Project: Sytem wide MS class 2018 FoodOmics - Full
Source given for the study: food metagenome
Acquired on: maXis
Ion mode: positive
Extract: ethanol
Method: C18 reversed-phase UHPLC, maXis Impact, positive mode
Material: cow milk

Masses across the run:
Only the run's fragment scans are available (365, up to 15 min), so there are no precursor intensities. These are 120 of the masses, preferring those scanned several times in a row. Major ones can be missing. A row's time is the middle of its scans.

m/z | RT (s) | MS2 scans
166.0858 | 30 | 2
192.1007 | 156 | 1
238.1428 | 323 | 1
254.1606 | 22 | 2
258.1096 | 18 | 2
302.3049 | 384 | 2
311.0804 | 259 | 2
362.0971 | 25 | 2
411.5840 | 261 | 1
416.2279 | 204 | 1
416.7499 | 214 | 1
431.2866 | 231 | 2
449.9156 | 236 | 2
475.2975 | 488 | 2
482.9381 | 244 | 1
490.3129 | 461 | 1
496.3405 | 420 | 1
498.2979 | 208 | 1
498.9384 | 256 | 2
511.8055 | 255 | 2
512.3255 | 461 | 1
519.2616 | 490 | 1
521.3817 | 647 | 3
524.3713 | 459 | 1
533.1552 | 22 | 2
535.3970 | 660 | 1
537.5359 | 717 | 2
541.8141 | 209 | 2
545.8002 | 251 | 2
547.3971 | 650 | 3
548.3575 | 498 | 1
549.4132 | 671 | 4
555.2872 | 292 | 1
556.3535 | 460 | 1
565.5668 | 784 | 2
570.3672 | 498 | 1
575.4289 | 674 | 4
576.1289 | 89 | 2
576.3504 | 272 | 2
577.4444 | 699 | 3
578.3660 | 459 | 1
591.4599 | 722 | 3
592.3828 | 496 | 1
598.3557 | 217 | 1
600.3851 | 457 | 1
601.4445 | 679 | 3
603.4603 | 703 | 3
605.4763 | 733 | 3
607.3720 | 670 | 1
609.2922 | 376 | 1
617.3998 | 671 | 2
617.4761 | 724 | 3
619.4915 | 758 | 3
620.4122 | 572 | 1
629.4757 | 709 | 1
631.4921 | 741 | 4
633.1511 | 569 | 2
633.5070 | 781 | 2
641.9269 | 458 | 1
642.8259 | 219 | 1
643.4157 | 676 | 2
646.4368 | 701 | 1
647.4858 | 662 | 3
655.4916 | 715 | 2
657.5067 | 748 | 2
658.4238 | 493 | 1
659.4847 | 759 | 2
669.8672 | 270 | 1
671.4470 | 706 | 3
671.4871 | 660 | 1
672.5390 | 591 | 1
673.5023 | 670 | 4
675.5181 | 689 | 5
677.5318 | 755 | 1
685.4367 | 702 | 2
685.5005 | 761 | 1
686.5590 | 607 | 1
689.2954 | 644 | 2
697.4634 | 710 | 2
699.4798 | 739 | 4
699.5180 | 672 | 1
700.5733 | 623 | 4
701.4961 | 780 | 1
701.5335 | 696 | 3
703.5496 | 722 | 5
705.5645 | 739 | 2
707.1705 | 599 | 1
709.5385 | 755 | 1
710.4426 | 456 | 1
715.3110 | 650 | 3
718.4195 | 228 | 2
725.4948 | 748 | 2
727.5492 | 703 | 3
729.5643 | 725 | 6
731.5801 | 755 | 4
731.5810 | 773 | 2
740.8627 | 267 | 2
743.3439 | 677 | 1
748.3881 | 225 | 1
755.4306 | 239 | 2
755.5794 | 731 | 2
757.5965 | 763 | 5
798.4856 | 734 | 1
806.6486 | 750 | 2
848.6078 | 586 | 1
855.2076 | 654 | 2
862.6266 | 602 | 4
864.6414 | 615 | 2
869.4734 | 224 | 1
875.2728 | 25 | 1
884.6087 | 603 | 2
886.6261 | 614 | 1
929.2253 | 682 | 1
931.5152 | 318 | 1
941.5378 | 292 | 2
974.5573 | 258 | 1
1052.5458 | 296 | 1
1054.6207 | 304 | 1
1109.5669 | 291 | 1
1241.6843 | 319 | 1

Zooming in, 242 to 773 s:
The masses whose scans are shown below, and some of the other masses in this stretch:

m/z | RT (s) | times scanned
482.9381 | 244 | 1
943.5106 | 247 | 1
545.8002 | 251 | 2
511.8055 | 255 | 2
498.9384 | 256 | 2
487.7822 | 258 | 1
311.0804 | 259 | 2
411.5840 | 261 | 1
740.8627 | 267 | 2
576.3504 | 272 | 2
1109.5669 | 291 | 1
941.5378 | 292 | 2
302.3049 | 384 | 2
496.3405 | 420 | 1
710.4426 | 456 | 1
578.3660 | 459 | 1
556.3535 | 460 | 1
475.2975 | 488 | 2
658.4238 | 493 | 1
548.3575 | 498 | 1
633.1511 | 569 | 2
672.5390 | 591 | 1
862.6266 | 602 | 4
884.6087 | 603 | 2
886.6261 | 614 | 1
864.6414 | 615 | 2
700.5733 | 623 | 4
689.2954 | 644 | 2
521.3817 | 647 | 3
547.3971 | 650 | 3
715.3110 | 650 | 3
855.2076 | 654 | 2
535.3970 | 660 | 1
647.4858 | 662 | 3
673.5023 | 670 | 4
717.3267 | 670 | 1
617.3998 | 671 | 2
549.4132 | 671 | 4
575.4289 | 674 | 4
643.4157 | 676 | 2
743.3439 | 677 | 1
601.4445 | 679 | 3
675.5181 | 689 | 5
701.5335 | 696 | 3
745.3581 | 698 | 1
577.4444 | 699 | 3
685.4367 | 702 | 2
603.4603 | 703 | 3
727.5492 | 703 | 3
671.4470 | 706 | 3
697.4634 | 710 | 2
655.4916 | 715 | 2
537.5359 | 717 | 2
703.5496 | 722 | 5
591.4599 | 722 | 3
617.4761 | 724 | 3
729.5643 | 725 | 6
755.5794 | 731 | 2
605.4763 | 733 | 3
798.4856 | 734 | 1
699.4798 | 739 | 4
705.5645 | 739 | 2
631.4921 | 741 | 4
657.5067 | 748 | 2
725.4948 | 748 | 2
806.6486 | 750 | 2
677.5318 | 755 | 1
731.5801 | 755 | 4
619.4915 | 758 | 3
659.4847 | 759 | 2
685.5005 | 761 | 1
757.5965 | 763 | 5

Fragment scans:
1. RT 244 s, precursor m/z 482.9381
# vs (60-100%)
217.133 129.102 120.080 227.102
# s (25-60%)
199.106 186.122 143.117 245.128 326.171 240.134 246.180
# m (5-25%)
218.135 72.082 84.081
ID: By mass alone: 84.081 C5H10N+, 72.082 C4H10N+. Possible markers: 84.081 (lysine or pipecolate immonium).

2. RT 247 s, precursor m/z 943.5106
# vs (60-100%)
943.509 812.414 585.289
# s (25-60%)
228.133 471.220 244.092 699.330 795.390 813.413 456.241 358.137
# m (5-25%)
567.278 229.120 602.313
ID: Ion formula probably C41H71N10O15+.
Annotated peaks:
228.133: C10H18N3O3+
943.509: C41H71N10O15+ (precursor)

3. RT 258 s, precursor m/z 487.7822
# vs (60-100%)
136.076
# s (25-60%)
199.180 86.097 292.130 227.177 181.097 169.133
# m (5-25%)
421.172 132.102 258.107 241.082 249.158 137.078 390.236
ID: By mass alone: 86.097 C5H12N+. Possible markers: 86.097 (leucine or isoleucine immonium).

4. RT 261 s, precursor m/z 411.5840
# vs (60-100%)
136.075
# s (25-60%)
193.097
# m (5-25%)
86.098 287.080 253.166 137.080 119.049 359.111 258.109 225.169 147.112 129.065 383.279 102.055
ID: By mass alone: 102.055 C4H8NO2+, 86.098 C5H12N+. Possible markers: 86.098 (leucine or isoleucine immonium).

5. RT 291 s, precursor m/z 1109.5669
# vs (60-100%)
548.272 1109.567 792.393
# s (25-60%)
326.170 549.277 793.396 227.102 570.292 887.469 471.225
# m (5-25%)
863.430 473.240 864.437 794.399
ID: Ion formula probably C57H77N10O13+.
Candidates for C57H76N10O13 [M+H]+, with the chance of each:
CC(NC(=O)C(NC(=O)C(N)Cc1ccccc1)C(C)C)C(=O)N1CCCC1C(=O)NC(Cc1ccccc1)C(=O)N1CCCC1C(=O)NC(CCC(=O)O)C(=O)NC(C(=O)NC(Cc1ccccc1)C(=O)NCC(=O)O)C(C)C: 0.15
none of these: 0.85

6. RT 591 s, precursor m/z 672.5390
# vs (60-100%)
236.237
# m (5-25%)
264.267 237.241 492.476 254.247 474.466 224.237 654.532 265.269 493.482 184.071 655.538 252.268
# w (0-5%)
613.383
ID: Likely the lipid HexCer 32:1;O2 (C38H73NO8, [M+H]+).
Annotated peaks:
224.237: C15H30N+
236.237: C16H30N+
252.268: C17H34N+
254.247: C16H32NO+
264.267: C18H34N+
474.466: C32H60NO+
492.476: C32H62NO2+
654.532: C38H72NO7+ (loss of H2O)

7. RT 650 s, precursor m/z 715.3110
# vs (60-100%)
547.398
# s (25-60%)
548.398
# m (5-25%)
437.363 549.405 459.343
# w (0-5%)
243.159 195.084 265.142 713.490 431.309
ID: No confident match or formula.

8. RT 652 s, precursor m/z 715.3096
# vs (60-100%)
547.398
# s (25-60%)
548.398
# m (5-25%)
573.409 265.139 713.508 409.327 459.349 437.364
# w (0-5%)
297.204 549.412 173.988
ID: No confident match or formula.

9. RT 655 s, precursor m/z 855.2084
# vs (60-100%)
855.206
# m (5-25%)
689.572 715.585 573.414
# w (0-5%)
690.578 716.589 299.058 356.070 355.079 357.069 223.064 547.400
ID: Likely siloxane background ion. A better scan would help confirm this.

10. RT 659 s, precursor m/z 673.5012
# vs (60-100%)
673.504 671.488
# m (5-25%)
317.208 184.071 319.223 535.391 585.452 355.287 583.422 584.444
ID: Ion formula probably C39H70NaO7+. A better scan would help confirm this.

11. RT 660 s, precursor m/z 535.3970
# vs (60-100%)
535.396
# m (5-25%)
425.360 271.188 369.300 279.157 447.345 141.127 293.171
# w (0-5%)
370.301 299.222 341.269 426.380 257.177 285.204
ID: Ion formula probably C30H56NaO6+.
Annotated peaks:
141.127: C9H17O+
299.222: C17H31O4+
341.269: C20H37O4+
369.300: C22H41O4+
535.396: C30H56NaO6+ (precursor)

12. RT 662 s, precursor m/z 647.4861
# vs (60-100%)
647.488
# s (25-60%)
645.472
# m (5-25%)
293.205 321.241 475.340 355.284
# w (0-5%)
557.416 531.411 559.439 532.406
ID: Ion formula probably C37H68NaO7+. A better scan would help confirm this.
Annotated peaks:
293.205: C16H30NaO3+
355.284: C21H39O4+
475.340: C27H48NaO5+
559.439: C35H59O5+
647.488: C37H68NaO7+ (precursor)

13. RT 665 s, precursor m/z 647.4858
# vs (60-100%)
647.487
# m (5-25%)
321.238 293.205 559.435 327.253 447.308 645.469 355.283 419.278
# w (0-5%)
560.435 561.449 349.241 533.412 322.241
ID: Ion formula probably C37H68NaO7+.
Annotated peaks:
293.205: C16H30NaO3+
327.253: C19H35O4+
419.278: C23H40NaO5+
447.308: C25H44NaO5+
533.412: C31H58NaO5+
647.487: C37H68NaO7+ (precursor)

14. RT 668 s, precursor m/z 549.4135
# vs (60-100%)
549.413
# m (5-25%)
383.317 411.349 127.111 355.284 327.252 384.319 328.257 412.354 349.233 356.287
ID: Ion formula probably C31H58NaO6+.
Annotated peaks:
127.111: C8H15O+
349.233: C19H34NaO4+
383.317: C23H43O4+
411.349: C25H47O4+
549.413: C31H58NaO6+ (precursor)

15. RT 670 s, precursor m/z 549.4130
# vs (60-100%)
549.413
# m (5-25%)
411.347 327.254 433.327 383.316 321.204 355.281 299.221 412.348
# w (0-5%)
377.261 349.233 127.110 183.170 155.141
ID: Ion formula probably C31H58NaO6+.
Annotated peaks:
155.141: C10H19O+
321.204: C17H30NaO4+
327.254: C19H35O4+
349.233: C19H34NaO4+
377.261: C21H38NaO4+
383.316: C23H43O4+
411.347: C25H47O4+
433.327: C25H46NaO4+
549.413: C31H58NaO6+ (precursor)

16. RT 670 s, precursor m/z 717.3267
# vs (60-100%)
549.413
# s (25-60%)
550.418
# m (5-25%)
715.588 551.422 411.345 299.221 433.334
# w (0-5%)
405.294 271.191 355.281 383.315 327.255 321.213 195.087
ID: No annotation.

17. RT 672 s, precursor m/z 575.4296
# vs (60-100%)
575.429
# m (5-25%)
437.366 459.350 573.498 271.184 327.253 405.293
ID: Composition C33H60NaO6+; not identified further. A better scan would help confirm this.

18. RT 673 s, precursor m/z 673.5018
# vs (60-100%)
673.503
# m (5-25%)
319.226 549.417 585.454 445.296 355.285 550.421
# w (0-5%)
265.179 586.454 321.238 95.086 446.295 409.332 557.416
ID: Ion formula probably C39H70NaO7+.
Annotated peaks:
95.086: C7H11+
265.179: C16H25O3+
321.238: C18H34NaO3+
355.285: C21H39O4+
409.332: C25H45O4+
549.417: C33H57O6+
557.416: C33H58NaO5+
585.454: C37H61O5+
673.503: C39H70NaO7+ (precursor)

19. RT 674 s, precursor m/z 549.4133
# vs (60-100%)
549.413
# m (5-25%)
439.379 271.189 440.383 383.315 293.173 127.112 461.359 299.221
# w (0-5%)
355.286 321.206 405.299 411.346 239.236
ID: Ion formula probably C31H58NaO6+.
Annotated peaks:
127.112: C8H15O+
239.236: C16H31O+
321.206: C17H30NaO4+
355.286: C21H39O4+
405.299: C23H42NaO4+
549.413: C31H58NaO6+ (precursor)

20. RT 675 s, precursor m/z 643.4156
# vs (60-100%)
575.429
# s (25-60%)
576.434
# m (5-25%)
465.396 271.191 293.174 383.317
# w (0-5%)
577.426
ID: Candidate ion formulas, none certain: C36H60NaO8+, score 0.32.

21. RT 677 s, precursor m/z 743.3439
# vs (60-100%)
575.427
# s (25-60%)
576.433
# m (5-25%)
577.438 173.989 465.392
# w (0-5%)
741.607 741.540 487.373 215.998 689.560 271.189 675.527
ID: No annotation.

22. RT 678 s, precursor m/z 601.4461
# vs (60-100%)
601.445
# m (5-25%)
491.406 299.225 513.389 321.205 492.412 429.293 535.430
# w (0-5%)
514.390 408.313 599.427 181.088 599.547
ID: Ion formula probably C35H62NaO6+.
Annotated peaks:
429.293: C25H42NaO4+
601.445: C35H62NaO6+ (precursor)

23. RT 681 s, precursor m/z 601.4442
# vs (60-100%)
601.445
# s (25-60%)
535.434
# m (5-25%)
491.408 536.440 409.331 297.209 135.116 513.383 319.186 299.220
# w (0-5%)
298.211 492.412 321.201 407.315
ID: Ion formula probably C35H62NaO6+.
Annotated peaks:
135.116: C10H15+
321.201: C17H30NaO4+
601.445: C35H62NaO6+ (precursor)

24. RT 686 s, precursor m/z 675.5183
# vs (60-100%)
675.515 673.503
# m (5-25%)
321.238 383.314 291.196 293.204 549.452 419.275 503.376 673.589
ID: Ion formula probably C39H72NaO7+. A better scan would help confirm this.

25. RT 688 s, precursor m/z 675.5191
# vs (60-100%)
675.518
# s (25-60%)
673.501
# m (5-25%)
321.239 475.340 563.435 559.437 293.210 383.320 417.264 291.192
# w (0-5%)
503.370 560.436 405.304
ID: Ion formula probably C39H72NaO7+. A better scan would help confirm this.

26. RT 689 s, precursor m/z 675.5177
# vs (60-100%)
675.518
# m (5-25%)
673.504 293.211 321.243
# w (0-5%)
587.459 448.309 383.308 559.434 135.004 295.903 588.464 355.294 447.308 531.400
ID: Ion formula probably C39H72NaO7+. Likely class: Glycerolipids. A better scan would help confirm this.
Annotated peaks:
135.004: C5H4NaO3+
293.211: C18H29O3+
321.243: C20H33O3+
355.294: C23H40NaO+
447.308: C25H44NaO5+
531.400: C31H56NaO5+
559.434: C33H60NaO5+
587.459: C35H64NaO5+ (loss of C4H8O2)
675.518: C39H72NaO7+ (precursor)

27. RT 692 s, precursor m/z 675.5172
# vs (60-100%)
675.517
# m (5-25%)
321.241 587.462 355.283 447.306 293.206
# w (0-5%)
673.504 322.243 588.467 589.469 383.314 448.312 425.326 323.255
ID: Ion formula probably C39H72NaO7+.
Annotated peaks:
293.206: C16H30NaO3+
447.306: C25H44NaO5+
675.517: C39H72NaO7+ (precursor)

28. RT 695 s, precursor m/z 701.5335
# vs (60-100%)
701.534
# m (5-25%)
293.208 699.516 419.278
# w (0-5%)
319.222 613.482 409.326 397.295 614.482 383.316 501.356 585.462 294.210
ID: Ion formula probably C41H74NaO7+.
Annotated peaks:
319.222: C18H32NaO3+
501.356: C29H50NaO5+
701.534: C41H74NaO7+ (precursor)

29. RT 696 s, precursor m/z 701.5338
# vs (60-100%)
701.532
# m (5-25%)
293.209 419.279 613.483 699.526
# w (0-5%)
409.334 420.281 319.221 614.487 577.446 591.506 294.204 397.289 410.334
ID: Ion formula probably C41H74NaO7+.
Annotated peaks:
319.221: C18H32NaO3+
409.334: C25H45O4+
591.506: C39H68NaO2+

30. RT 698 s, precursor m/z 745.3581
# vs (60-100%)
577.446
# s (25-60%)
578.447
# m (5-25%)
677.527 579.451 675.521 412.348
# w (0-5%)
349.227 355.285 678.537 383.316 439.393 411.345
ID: Unknown.

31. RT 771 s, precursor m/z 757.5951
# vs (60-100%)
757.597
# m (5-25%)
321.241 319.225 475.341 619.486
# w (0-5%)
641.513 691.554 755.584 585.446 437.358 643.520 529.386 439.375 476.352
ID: Ion formula probably C45H82NaO7+.
Annotated peaks:
529.386: C31H54NaO5+
585.446: C35H62NaO5+
641.513: C39H70NaO5+
643.520: C39H72NaO5+
757.597: C45H82NaO7+ (precursor)

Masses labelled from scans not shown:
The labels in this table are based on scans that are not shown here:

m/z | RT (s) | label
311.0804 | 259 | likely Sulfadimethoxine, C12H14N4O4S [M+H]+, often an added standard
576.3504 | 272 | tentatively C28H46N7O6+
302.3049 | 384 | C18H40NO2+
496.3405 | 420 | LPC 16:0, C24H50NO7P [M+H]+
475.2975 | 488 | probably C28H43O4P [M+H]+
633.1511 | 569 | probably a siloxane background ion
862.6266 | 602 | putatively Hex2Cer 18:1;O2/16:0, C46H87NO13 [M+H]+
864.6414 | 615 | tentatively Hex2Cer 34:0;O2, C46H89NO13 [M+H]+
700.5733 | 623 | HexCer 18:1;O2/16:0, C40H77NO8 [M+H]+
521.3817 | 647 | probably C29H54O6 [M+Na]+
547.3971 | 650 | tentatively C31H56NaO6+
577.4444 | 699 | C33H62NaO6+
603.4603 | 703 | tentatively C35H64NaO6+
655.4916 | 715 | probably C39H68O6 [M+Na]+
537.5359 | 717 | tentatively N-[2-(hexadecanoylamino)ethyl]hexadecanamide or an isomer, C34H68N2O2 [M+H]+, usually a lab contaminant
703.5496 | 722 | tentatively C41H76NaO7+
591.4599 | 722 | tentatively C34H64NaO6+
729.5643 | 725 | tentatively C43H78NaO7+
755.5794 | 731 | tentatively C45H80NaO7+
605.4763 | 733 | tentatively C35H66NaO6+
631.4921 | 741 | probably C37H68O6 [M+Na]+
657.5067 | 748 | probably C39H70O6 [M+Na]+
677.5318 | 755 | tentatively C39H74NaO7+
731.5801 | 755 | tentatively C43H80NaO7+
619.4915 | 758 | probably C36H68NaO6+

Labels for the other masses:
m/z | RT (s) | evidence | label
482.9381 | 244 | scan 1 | not assigned
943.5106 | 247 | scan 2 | tentatively C41H71N10O15+
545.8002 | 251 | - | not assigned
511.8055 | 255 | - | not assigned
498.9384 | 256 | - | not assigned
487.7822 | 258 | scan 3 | not assigned
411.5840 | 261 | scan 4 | not assigned
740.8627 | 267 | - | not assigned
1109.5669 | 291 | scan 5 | tentatively C57H77N10O13+
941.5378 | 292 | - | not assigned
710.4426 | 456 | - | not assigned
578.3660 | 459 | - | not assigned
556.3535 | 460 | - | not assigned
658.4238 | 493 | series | likely an ethoxylated polymer, one of a series 44.026 Da apart in neutral mass
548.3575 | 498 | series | likely an ethoxylated polymer, one of a series 44.026 Da apart in neutral mass
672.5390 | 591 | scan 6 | likely HexCer 32:1;O2, C38H73NO8 [M+H]+
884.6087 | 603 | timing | probably [M+Na]+ of the molecule that gives 862.6266 (putatively Hex2Cer 18:1;O2/16:0)
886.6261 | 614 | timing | probably [M+Na]+ of the molecule that gives 864.6414 (tentatively Hex2Cer 34:0;O2)
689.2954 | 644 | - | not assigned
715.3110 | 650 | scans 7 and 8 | not assigned
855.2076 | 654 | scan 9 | probably a siloxane background ion
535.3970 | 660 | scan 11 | tentatively C30H56NaO6+
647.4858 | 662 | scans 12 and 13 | tentatively C37H68NaO7+
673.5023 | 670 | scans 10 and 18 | tentatively C39H70NaO7+
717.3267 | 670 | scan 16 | not assigned
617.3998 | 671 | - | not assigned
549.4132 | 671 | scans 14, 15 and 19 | tentatively C31H58NaO6+
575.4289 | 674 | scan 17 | probably C33H60NaO6+
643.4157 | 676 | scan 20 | not assigned
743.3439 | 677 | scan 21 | not assigned
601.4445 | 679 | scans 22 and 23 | tentatively C35H62NaO6+
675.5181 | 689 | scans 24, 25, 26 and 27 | tentatively C39H72NaO7+
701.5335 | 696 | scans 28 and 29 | tentatively C41H74NaO7+
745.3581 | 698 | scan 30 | not assigned
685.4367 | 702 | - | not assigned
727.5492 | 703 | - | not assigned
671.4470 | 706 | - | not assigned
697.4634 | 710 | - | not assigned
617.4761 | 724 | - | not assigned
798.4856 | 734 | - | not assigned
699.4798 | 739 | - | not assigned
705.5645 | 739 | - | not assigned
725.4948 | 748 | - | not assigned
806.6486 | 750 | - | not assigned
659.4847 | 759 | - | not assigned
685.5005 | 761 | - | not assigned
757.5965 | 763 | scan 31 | tentatively C45H82NaO7+

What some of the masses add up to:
- At 602 s, 2 masses probably come from one molecule, putatively Hex2Cer 18:1;O2/16:0 (C46H87NO13): 862.6266 [M+H]+ and 884.6087 [M+Na]+.
- At 615 s, 2 masses probably come from one molecule, tentatively Hex2Cer 34:0;O2 (C46H89NO13): 864.6414 [M+H]+ and 886.6261 [M+Na]+.